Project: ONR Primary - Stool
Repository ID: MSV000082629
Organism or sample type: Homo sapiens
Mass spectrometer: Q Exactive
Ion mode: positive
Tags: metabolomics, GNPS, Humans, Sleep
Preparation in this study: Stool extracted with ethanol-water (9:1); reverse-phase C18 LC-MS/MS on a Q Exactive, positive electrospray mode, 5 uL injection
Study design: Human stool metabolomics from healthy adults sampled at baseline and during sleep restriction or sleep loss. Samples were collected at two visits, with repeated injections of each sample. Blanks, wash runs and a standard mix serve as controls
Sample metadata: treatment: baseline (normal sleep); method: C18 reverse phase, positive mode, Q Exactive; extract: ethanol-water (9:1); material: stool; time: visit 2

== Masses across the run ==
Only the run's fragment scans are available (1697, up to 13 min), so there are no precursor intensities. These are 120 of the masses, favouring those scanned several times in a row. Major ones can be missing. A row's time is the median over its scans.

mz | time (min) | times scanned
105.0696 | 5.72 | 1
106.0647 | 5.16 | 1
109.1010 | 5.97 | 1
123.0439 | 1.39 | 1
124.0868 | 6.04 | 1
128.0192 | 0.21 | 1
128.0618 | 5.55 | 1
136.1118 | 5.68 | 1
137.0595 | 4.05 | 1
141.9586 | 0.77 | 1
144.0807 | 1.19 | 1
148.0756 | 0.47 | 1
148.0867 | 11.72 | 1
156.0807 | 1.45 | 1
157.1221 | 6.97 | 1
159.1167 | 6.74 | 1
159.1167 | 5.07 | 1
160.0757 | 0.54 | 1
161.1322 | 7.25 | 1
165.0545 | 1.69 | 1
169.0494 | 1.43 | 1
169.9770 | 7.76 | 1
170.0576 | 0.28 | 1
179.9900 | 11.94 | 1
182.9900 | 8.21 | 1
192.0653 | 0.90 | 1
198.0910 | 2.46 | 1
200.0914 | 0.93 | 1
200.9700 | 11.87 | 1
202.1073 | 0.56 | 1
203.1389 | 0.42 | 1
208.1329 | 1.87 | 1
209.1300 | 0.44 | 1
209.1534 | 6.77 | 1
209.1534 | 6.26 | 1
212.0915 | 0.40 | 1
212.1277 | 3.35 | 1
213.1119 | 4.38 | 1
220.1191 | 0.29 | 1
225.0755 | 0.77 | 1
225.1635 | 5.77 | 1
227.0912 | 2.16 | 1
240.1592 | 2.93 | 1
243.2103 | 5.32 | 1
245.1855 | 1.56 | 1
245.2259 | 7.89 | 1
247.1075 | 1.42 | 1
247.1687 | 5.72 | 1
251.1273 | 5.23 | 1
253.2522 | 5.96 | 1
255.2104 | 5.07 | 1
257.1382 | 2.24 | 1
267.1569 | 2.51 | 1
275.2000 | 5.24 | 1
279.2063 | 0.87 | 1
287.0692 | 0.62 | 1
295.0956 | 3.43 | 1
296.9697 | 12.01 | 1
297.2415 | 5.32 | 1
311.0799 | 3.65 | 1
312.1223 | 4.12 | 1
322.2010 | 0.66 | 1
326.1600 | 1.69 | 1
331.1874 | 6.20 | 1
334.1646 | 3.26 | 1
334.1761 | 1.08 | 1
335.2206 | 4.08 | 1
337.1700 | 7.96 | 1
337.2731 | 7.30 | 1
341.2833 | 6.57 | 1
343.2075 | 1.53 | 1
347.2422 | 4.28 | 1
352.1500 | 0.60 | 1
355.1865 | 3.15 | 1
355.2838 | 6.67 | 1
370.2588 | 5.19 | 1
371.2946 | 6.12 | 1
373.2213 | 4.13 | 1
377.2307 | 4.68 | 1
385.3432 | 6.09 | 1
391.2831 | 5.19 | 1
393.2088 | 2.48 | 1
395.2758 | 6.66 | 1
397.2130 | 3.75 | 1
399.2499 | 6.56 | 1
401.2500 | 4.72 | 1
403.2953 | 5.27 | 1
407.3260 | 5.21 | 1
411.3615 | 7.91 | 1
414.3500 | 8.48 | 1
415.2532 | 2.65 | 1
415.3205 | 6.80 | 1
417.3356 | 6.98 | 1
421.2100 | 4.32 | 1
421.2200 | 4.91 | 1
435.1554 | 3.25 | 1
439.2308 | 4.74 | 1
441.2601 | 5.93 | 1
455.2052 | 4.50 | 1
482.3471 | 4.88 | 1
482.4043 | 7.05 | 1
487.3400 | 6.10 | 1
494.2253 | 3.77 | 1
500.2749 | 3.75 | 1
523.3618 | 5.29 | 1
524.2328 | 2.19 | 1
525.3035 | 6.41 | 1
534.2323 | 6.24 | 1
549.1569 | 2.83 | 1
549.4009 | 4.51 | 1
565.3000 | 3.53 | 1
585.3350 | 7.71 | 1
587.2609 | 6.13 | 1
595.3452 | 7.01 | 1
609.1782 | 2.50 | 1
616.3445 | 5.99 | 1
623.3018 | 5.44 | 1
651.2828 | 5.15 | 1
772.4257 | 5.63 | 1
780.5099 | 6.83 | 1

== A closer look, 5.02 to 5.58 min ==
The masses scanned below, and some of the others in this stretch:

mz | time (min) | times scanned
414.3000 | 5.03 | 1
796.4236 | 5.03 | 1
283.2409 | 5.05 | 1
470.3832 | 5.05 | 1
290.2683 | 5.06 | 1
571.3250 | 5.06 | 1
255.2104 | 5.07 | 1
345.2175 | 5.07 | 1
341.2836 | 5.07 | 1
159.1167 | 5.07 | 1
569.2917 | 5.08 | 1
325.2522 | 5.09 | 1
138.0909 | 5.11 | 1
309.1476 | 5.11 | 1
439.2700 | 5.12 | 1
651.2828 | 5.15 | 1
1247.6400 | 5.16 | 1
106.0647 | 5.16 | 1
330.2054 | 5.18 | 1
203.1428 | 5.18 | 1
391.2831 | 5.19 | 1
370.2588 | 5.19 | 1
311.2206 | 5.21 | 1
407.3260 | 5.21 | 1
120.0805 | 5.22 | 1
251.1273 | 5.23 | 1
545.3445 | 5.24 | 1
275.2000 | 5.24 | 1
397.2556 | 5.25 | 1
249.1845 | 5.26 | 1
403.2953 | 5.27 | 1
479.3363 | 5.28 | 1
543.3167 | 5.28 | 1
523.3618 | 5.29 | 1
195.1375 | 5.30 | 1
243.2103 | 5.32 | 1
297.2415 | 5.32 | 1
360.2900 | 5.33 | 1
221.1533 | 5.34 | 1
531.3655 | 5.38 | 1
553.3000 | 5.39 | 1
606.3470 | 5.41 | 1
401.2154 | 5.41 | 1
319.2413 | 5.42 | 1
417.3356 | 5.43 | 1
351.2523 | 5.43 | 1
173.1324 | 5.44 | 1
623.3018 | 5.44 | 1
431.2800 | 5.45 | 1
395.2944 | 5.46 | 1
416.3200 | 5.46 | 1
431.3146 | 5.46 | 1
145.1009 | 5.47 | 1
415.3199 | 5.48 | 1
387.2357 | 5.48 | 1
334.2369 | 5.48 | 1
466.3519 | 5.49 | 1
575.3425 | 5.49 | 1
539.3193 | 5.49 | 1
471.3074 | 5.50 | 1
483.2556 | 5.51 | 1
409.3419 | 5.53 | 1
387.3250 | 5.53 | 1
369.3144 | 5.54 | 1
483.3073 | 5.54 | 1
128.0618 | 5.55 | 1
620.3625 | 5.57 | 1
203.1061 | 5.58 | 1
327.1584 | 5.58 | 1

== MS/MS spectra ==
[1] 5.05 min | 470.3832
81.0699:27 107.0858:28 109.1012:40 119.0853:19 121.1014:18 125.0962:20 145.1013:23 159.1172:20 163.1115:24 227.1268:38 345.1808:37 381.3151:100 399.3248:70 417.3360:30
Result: Composition C27H52NO5+; not identified further. (p = 1.00).
Peak assignments: 417.3360 C27H45O3+ (2 H2O + NH3 lost) | 399.3248 C27H43O2+ | 381.3151 C27H41O+ | 227.1268 C12H19O4+ | 163.1115 C11H15O+ | 159.1172 C12H15+ | 145.1013 C11H13+ | 125.0962 C8H13O+ | 121.1014 C9H13+ | 119.0853 C9H11+ | 109.1012 C8H13+ | 107.0858 C8H11+ | 81.0699 C6H9+

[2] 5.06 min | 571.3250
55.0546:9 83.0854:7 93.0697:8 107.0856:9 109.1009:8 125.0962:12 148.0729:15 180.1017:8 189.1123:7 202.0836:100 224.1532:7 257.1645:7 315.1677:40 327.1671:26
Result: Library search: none. Tentative formulas, best first: C32H44N4NaO4+ 0.10. By mass alone: 125.0962 C8H13O+, 109.1009 C8H13+, 107.0856 C8H11+, 93.0697 C7H9+, 83.0854 C6H11+, 55.0546 C4H7+.

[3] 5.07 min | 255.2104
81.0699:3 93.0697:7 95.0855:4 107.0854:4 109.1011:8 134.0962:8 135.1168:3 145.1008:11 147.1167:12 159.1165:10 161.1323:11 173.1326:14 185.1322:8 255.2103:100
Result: Composition C19H27+; not identified further. (p = 1.00). Class: Steroids and steroid derivatives.
Peak assignments: 255.2103 C19H27+ precursor | 185.1322 C14H17+ (C5H10 lost) | 173.1326 C13H17+ (C6H10 lost) | 161.1323 C12H17+ (C7H10 lost) | 159.1165 C12H15+ (C7H12 lost) | 147.1167 C11H15+ (C8H12 lost) | 145.1008 C11H13+ (C8H14 lost) | 135.1168 C10H15+ (C9H12 lost) | 109.1011 C8H13+ (C11H14 lost) | 107.0854 C8H11+ (C11H16 lost) | 95.0855 C7H11+ (C12H16 lost) | 93.0697 C7H9+ (C12H18 lost) | 81.0699 C6H9+ (C13H18 lost)

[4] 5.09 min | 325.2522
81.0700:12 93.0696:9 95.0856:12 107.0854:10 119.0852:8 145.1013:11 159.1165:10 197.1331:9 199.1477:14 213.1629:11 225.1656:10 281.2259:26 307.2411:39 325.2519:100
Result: Composition C23H33O+; not identified further. (p = 0.95).
Peak assignments: 325.2519 C23H33O+ precursor | 307.2411 C23H31+ (H2O lost) | 281.2259 C21H29+ (C2H4O lost) | 213.1629 C16H21+ (C7H12O lost) | 199.1477 C15H19+ (C8H14O lost) | 197.1331 C15H17+ (C8H16O lost) | 159.1165 C12H15+ (C11H18O lost) | 145.1013 C11H13+ (C12H20O lost) | 119.0852 C9H11+ | 107.0854 C8H11+ | 95.0856 C7H11+ | 93.0696 C7H9+ | 81.0700 C6H9+

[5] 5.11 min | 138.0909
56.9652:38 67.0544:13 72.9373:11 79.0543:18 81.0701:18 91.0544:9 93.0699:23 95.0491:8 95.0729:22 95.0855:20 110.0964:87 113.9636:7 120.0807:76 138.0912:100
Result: Composition C8H12NO+; not identified further. (p = 0.98).
Peak assignments: 138.0912 C8H12NO+ precursor | 120.0807 C8H10N+ (H2O lost) | 110.0964 C7H12N+ (CO lost) | 95.0855 C7H11+ (HNCO lost) | 95.0491 C6H7O+ (C2H5N lost) | 93.0699 C7H9+ (CH3NO lost) | 91.0544 C7H7+ (CH5NO lost) | 81.0701 C6H9+ (C2H3NO lost) | 79.0543 C6H7+ (C2H5NO lost) | 67.0544 C5H7+ (C3H5NO lost)

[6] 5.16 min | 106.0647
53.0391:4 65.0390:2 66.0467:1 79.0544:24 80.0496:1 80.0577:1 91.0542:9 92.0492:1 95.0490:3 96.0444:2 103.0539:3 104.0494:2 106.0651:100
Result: Composition C7H8N+; not identified further. (p = 0.99).
Peak assignments: 106.0651 C7H8N+ precursor | 79.0544 C6H7+ (HCN lost) | 65.0390 C5H5+ (C2H3N lost) | 53.0391 C4H5+ (C3H3N lost)

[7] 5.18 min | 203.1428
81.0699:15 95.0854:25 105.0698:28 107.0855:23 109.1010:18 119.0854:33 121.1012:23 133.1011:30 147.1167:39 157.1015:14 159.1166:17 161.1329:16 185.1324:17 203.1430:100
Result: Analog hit: 3-(2-methylpropyl)-3a,4,5,6-tetrahydro-2-benzofuran-1(3h)-one | CC(C)CC1OC(=O)C2=CCCCC21 | [M+H-H2O]+ | delta +26.0157 | +C2H2. Ion formula C14H19O+. Most simply C2H2 more (two carbons and a double bond), position undetermined. Treat the relationship as a lead only.
Peak assignments: 203.1430 C14H19O+ precursor | 185.1324 C14H17+ (H2O lost) | 161.1329 C12H17+ (C2H2O lost) | 159.1166 C12H15+ (C2H4O lost) | 157.1015 C12H13+ (C2H6O lost) | 147.1167 C11H15+ (C3H4O lost) | 133.1011 C10H13+ (C4H6O lost) | 121.1012 C9H13+ (C5H6O lost) | 119.0854 C9H11+ (C5H8O lost) | 109.1010 C8H13+ (C6H6O lost) | 107.0855 C8H11+ (C6H8O lost) | 105.0698 C8H9+ (C6H10O lost) | 95.0854 C7H11+ (C7H8O lost) | 81.0699 C6H9+ (C8H10O lost)

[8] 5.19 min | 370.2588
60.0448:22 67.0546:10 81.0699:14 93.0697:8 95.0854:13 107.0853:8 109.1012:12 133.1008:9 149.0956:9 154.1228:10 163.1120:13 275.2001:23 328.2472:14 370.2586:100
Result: Composition C20H36NO5+; not identified further. (p = 0.99).
Peak assignments: 370.2586 C20H36NO5+ precursor | 328.2472 C18H34NO4+ (C2H2O lost) | 275.2001 C18H27O2+ | 163.1120 C11H15O+ | 154.1228 C9H16NO+ | 149.0956 C10H13O+ | 133.1008 C10H13+ | 109.1012 C8H13+ | 107.0853 C8H11+ | 95.0854 C7H11+ | 93.0697 C7H9+ | 81.0699 C6H9+ | 67.0546 C5H7+ | 60.0448 C2H6NO+

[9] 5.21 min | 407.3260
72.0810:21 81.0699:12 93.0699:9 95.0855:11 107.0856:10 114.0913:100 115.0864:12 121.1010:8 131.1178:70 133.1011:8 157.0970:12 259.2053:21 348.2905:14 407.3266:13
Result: C24H43N2O3+; most likely C24H42N2O3 as [M+H]+. No structure assigned. (p = 0.72).
Peak assignments: 407.3266 C24H43N2O3+ precursor | 348.2905 C22H38NO2+ (C2H5NO lost) | 259.2053 C18H27O+ (C6H16N2O2 lost) | 157.0970 C7H13N2O2+ | 133.1011 C10H13+ | 131.1178 C6H15N2O+ | 121.1010 C9H13+ | 115.0864 C5H11N2O+ | 114.0913 C6H12NO+ | 107.0856 C8H11+ | 95.0855 C7H11+ | 93.0699 C7H9+ | 81.0699 C6H9+ | 72.0810 C4H10N+

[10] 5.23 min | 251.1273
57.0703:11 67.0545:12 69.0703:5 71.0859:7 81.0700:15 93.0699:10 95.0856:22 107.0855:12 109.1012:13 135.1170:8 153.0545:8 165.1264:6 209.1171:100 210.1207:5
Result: Best ion formula, uncertain: C14H19O4+. This spectrum alone may not be enough to confirm it. (p = 0.62).
Peak assignments: 209.1171 C12H17O3+ (C2H2O lost) | 165.1264 C11H17O+ (C3H2O3 lost) | 153.0545 C8H9O3+ (C6H10O lost) | 135.1170 C10H15+ (C4H4O4 lost) | 109.1012 C8H13+ (C6H6O4 lost) | 107.0855 C8H11+ (C6H8O4 lost) | 95.0856 C7H11+ (C7H8O4 lost) | 93.0699 C7H9+ (C7H10O4 lost) | 81.0700 C6H9+ (C8H10O4 lost) | 71.0859 C5H11+ (C9H8O4 lost) | 69.0703 C5H9+ (C9H10O4 lost) | 67.0545 C5H7+ (C9H12O4 lost) | 57.0703 C4H9+ (C10H10O4 lost)

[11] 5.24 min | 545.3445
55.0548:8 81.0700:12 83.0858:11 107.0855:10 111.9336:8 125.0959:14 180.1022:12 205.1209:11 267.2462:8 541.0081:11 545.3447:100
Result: Best ion formula, uncertain: C30H50NaO7+. Another ion of the same compound would help confirm this. (p = 0.61).
Peak assignments: 545.3447 C30H50NaO7+ precursor | 125.0959 C8H13O+ | 107.0855 C8H11+ | 83.0858 C6H11+ | 81.0700 C6H9+ | 55.0548 C4H7+

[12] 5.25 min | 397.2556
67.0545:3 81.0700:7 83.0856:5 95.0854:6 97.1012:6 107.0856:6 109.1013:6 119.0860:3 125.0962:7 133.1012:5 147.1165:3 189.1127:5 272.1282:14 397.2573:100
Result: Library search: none. No confident formula. By mass alone: 147.1165 C11H15+, 133.1012 C10H13+, 125.0962 C8H13O+, 119.0860 C9H11+, 109.1013 C8H13+, 107.0856 C8H11+, 97.1012 C7H13+, 95.0854 C7H11+, 83.0856 C6H11+, 81.0700 C6H9+, 67.0545 C5H7+.

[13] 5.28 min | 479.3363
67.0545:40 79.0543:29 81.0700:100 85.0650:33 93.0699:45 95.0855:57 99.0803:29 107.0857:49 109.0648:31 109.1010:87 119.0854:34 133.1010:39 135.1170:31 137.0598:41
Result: C28H47O6+; most likely C28H46O6 as [M+H]+. No structure assigned. (p = 0.82).
Peak assignments: 137.0598 C8H9O2+ | 135.1170 C10H15+ | 133.1010 C10H13+ | 119.0854 C9H11+ | 109.1010 C8H13+ | 109.0648 C7H9O+ | 107.0857 C8H11+ | 99.0803 C6H11O+ | 95.0855 C7H11+ | 93.0699 C7H9+ | 85.0650 C5H9O+ | 81.0700 C6H9+ | 79.0543 C6H7+ | 67.0545 C5H7+

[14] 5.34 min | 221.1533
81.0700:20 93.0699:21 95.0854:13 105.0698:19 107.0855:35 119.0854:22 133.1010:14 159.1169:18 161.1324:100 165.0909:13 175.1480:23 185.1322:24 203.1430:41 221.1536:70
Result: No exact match. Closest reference: Walleminone, C=C1CC(O)C(O)C(C)C(=O)CC2C1CC2(C)C ([M+H-H2O]+ 235.1693), shifted by -14.0157 (-CH2). Ion formula C14H21O2+. The link is tentative.
Peak assignments: 221.1536 C14H21O2+ precursor | 203.1430 C14H19O+ (H2O lost) | 185.1322 C14H17+ (2 H2O lost) | 175.1480 C13H19+ (CH2O2 lost) | 165.0909 C10H13O2+ (C4H8 lost) | 161.1324 C12H17+ (C2H4O2 lost) | 159.1169 C12H15+ (C2H6O2 lost) | 133.1010 C10H13+ (C4H8O2 lost) | 119.0854 C9H11+ (C5H10O2 lost) | 107.0855 C8H11+ (C6H10O2 lost) | 105.0698 C8H9+ (C6H12O2 lost) | 95.0854 C7H11+ (C7H10O2 lost) | 93.0699 C7H9+ (C7H12O2 lost) | 81.0700 C6H9+ (C8H12O2 lost)

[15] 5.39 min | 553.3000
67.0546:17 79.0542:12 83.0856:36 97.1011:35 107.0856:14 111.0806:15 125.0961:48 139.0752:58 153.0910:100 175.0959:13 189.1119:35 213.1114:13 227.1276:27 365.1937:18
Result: Best ion formula, uncertain: C29H45O10+. Another ion of the same compound would help confirm this. (p = 0.70).
Peak assignments: 227.1276 C12H19O4+ | 213.1114 C11H17O4+ | 189.1119 C9H17O4+ | 175.0959 C8H15O4+ | 153.0910 C9H13O2+ | 139.0752 C8H11O2+ | 125.0961 C8H13O+ | 111.0806 C7H11O+ | 107.0856 C8H11+ | 97.1011 C7H13+ | 83.0856 C6H11+ | 79.0542 C6H7+ | 67.0546 C5H7+

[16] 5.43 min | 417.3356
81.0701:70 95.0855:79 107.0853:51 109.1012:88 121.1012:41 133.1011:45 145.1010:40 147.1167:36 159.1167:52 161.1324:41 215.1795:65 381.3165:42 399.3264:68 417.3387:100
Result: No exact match. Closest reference: a known compound, CC(C)CCCC(C)C1CCC2C3CC4OC45CC(O)CCC5(C)C3CCC12C ([M+H]+ 403.3571), shifted by +13.9793 (+O -H2). Likely C27H44O3, observed as [M+H]+. Probably CH2 oxidized to a carbonyl; the site is not known. The scaffold is a hypothesis.
Peak assignments: 417.3387 C27H45O3+ precursor | 399.3264 C27H43O2+ (H2O lost) | 381.3165 C27H41O+ (2 H2O lost) | 215.1795 C16H23+ | 161.1324 C12H17+ | 159.1167 C12H15+ | 147.1167 C11H15+ | 145.1010 C11H13+ | 133.1011 C10H13+ | 121.1012 C9H13+ | 109.1012 C8H13+ | 107.0853 C8H11+ | 95.0855 C7H11+ | 81.0701 C6H9+

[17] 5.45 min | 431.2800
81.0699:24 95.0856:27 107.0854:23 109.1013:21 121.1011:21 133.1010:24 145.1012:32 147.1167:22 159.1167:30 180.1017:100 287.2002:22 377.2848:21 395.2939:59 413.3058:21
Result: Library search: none. No confident formula. By mass alone: 159.1167 C12H15+, 147.1167 C11H15+, 145.1012 C11H13+, 133.1010 C10H13+, 121.1011 C9H13+, 109.1013 C8H13+, 107.0854 C8H11+, 95.0856 C7H11+, 81.0699 C6H9+.

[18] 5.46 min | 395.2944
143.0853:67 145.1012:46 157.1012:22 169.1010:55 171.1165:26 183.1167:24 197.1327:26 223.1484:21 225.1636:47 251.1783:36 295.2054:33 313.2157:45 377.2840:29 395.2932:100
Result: Composition C27H39O2+; not identified further. (p = 0.99). Class: Steroids and steroid derivatives.
Peak assignments: 395.2932 C27H39O2+ precursor | 377.2840 C27H37O+ (H2O lost) | 313.2157 C21H29O2+ (C6H10 lost) | 295.2054 C21H27O+ (C6H12O lost) | 251.1783 C19H23+ (C8H16O2 lost) | 225.1636 C17H21+ (C10H18O2 lost) | 223.1484 C17H19+ (C10H20O2 lost) | 197.1327 C15H17+ (C12H22O2 lost) | 183.1167 C14H15+ | 171.1165 C13H15+ | 169.1010 C13H13+ | 157.1012 C12H13+ | 145.1012 C11H13+ | 143.0853 C11H11+

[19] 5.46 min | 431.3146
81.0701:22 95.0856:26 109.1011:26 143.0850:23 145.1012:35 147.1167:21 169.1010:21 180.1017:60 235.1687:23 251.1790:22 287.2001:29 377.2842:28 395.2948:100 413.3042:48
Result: Composition C27H43O4+; not identified further. (p = 1.00).
Peak assignments: 413.3042 C27H41O3+ (H2O lost) | 395.2948 C27H39O2+ (2 H2O lost) | 377.2842 C27H37O+ (3 H2O lost) | 287.2001 C19H27O2+ (C8H16O2 lost) | 235.1687 C15H23O2+ (C12H20O2 lost) | 169.1010 C13H13+ | 147.1167 C11H15+ | 145.1012 C11H13+ | 143.0850 C11H11+ | 109.1011 C8H13+ | 95.0856 C7H11+ | 81.0701 C6H9+

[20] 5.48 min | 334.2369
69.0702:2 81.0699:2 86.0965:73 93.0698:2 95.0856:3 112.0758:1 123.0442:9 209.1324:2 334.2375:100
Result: C20H32NO3+; most likely C20H31NO3 as [M+H]+. No structure assigned. (p = 0.92). Class: Piperidines.
Possible structures for C20H31NO3 [M+H]+ (probability): O=C(CCCCCCCCc1ccc(O)c(O)c1)N1CCCCC1 (in silico): 0.22 | something else: 0.78
Peak assignments: 334.2375 C20H32NO3+ precursor | 123.0442 C7H7O2+ | 95.0856 C7H11+ | 86.0965 C5H12N+

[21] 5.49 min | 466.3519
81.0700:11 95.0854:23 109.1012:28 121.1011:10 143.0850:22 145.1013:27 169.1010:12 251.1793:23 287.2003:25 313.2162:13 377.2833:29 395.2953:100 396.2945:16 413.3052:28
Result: C27H48NO5+; most likely C27H44O5 as [M+NH4]+. No structure assigned. (p = 0.95).
Possible structures for C27H44O5 [M+NH4]+ (probability): 3alpha,12alpha-Dihydroxy-7-oxo-5beta-cholestan-26-oic acid, CC(CCCC(C)C1CCC2C3C(=O)CC4CC(O)CCC4(C)C3CC(O)C12C)C(=O)O: 0.15 | CC1(C)CCC(C(C)(O)C2CCC3(O)C4=CCC5CC(O)C(O)CC5(C)C4CCC23C)O1: 0.04 | something else: 0.81
Peak assignments: 413.3052 C27H41O3+ (2 H2O + NH3 lost) | 395.2953 C27H39O2+ | 377.2833 C27H37O+ | 251.1793 C19H23+ | 169.1010 C13H13+ | 145.1013 C11H13+ | 143.0850 C11H11+ | 121.1011 C9H13+ | 109.1012 C8H13+ | 95.0854 C7H11+ | 81.0700 C6H9+

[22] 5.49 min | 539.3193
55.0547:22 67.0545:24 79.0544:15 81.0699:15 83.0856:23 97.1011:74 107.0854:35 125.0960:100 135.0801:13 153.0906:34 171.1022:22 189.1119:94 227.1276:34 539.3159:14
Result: Best ion formula, uncertain: C29H47O9+. Another ion of the same compound would help confirm this. (p = 0.78).
Peak assignments: 539.3159 C29H47O9+ precursor | 227.1276 C12H19O4+ | 189.1119 C9H17O4+ | 171.1022 C9H15O3+ | 153.0906 C9H13O2+ | 135.0801 C9H11O+ | 125.0960 C8H13O+ | 107.0854 C8H11+ | 97.1011 C7H13+ | 83.0856 C6H11+ | 81.0699 C6H9+ | 79.0544 C6H7+ | 67.0545 C5H7+ | 55.0547 C4H7+

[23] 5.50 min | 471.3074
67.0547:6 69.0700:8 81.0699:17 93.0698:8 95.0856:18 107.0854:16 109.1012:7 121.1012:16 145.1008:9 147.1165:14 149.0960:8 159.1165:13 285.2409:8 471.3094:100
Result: Appears at about the same time as scan 21, and the two masses fit one molecule, C27H44O5, as [M+NH4]+ there and [M+Na]+ here. The ion is then C27H44NaO5+.
Peak assignments: 471.3094 C27H44NaO5+ precursor | 159.1165 C12H15+ | 149.0960 C10H13O+ | 147.1165 C11H15+ | 145.1008 C11H13+ | 121.1012 C9H13+ | 109.1012 C8H13+ | 107.0854 C8H11+ | 95.0856 C7H11+ | 93.0698 C7H9+ | 81.0699 C6H9+ | 69.0700 C5H9+ | 67.0547 C5H7+

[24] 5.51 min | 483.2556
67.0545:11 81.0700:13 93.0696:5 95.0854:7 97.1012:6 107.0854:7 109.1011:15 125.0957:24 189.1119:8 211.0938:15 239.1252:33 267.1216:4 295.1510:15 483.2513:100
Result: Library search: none. Tentative formulas, best first: C23H40NaO9+ 0.08. By mass alone: 125.0957 C8H13O+, 109.1011 C8H13+, 107.0854 C8H11+, 97.1012 C7H13+, 95.0854 C7H11+, 93.0696 C7H9+, 81.0700 C6H9+, 67.0545 C5H7+.

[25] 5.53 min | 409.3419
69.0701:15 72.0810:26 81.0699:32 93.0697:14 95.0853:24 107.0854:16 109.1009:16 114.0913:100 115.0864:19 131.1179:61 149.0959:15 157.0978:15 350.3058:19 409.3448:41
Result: C24H45N2O3+; most likely C24H44N2O3 as [M+H]+. No structure assigned. (p = 0.78).
Peak assignments: 409.3448 C24H45N2O3+ precursor | 350.3058 C22H40NO2+ (C2H5NO lost) | 157.0978 C7H13N2O2+ | 149.0959 C10H13O+ | 131.1179 C6H15N2O+ | 115.0864 C5H11N2O+ | 114.0913 C6H12NO+ | 109.1009 C8H13+ | 107.0854 C8H11+ | 95.0853 C7H11+ | 93.0697 C7H9+ | 81.0699 C6H9+ | 72.0810 C4H10N+ | 69.0701 C5H9+

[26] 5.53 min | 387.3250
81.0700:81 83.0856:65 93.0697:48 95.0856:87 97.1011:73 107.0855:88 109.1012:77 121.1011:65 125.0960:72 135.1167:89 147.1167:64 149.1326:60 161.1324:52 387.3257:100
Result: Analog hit: 24(S)-hydroxycholesterol | CC(C)C(O)CCC(C)C1CCC2C3CC=C4CC(O)CCC4(C)C3CCC12C | [M+H-H2O]+ | delta +1.9793 | +O -CH2. Ion formula C26H43O2+. The link is tentative.
Peak assignments: 387.3257 C26H43O2+ precursor | 161.1324 C12H17+ | 149.1326 C11H17+ | 147.1167 C11H15+ | 135.1167 C10H15+ | 125.0960 C8H13O+ | 121.1011 C9H13+ | 109.1012 C8H13+ | 107.0855 C8H11+ | 97.1011 C7H13+ | 95.0856 C7H11+ | 93.0697 C7H9+ | 83.0856 C6H11+ | 81.0700 C6H9+

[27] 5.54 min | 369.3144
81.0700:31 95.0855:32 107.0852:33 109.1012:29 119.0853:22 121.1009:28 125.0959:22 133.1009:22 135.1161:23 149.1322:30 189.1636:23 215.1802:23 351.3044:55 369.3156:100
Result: Composition C26H41O+; not identified further. (p = 1.00). Class: Steroids and steroid derivatives.
Peak assignments: 369.3156 C26H41O+ precursor | 351.3044 C26H39+ (H2O lost) | 215.1802 C16H23+ (C10H18O lost) | 189.1636 C14H21+ (C12H20O lost) | 149.1322 C11H17+ | 135.1161 C10H15+ | 133.1009 C10H13+ | 125.0959 C8H13O+ | 121.1009 C9H13+ | 119.0853 C9H11+ | 109.1012 C8H13+ | 107.0852 C8H11+ | 95.0855 C7H11+ | 81.0700 C6H9+

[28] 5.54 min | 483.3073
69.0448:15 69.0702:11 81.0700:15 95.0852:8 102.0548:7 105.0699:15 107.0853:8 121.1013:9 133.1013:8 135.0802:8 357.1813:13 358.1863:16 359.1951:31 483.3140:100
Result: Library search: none. No confident formula. By mass alone: 135.0802 C9H11O+, 133.1013 C10H13+, 121.1013 C9H13+, 107.0853 C8H11+, 105.0699 C8H9+, 102.0548 C4H8NO2+, 95.0852 C7H11+, 81.0700 C6H9+, 69.0702 C5H9+, 69.0448 C3H5N2+.

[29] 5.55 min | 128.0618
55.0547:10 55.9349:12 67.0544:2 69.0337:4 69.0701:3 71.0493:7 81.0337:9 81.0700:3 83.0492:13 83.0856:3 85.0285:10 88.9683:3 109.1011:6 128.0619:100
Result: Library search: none. No confident formula.

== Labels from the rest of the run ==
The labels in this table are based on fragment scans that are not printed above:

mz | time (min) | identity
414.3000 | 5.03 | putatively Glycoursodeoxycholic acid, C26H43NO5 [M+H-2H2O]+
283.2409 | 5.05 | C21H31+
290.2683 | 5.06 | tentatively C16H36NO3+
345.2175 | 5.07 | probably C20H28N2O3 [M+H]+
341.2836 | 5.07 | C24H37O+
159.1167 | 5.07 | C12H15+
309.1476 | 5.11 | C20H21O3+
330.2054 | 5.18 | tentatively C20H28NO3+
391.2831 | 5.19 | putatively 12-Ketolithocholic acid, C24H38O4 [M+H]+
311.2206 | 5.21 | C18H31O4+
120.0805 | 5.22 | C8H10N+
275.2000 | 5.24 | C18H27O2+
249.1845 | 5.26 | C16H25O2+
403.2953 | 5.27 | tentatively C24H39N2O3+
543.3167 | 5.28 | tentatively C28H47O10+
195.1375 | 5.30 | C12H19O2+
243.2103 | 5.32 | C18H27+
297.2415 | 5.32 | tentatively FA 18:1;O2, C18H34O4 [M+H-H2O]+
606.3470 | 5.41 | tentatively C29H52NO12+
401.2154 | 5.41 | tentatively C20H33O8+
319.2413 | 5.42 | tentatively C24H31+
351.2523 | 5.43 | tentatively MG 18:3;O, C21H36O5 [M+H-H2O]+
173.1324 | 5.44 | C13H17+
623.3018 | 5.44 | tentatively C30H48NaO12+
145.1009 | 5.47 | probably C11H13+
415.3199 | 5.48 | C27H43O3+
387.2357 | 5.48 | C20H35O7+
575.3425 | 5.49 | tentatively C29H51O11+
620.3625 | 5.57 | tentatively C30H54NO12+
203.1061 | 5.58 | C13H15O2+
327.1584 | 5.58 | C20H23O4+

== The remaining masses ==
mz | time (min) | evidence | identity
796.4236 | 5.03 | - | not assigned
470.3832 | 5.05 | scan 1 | C27H52NO5+
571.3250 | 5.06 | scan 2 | not assigned
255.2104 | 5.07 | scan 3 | C19H27+
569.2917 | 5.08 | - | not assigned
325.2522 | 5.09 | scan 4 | C23H33O+
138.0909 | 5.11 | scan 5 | C8H12NO+
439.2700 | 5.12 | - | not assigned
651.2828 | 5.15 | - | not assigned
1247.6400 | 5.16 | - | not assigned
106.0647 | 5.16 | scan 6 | C7H8N+
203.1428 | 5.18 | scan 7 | C14H19O+
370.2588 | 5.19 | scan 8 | C20H36NO5+
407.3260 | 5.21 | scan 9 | probably C24H42N2O3 [M+H]+
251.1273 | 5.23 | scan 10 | tentatively C14H19O4+
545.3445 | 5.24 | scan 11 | tentatively C30H50NaO7+
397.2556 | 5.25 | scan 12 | not assigned
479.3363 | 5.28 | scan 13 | probably C28H46O6 [M+H]+
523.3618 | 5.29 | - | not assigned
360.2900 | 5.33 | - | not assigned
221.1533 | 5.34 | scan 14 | C14H21O2+
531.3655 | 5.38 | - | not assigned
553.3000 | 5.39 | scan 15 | tentatively C29H45O10+
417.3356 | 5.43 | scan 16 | probably C27H44O3 [M+H]+
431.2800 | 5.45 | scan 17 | not assigned
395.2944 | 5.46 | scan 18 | C27H39O2+
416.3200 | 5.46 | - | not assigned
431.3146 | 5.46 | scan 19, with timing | probably [M+H-H2O]+ of the molecule that gives 466.3519 (C27H44O5)
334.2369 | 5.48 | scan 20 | probably C20H31NO3 [M+H]+
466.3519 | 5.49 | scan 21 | probably C27H44O5 [M+NH4]+
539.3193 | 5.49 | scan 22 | tentatively C29H47O9+
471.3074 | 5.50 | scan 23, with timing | probably [M+Na]+ of the molecule that gives 466.3519 (C27H44O5)
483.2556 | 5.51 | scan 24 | not assigned
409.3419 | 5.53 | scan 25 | probably C24H44N2O3 [M+H]+
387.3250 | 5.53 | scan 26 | C26H43O2+
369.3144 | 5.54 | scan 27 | C26H41O+
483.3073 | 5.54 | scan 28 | not assigned
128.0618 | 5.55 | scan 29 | not assigned

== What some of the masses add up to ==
- At 5.49 min, 3 masses probably come from one molecule, C27H44O5: 466.3519 [M+NH4]+, 471.3074 [M+Na]+ and 431.3146 [M+H-H2O]+.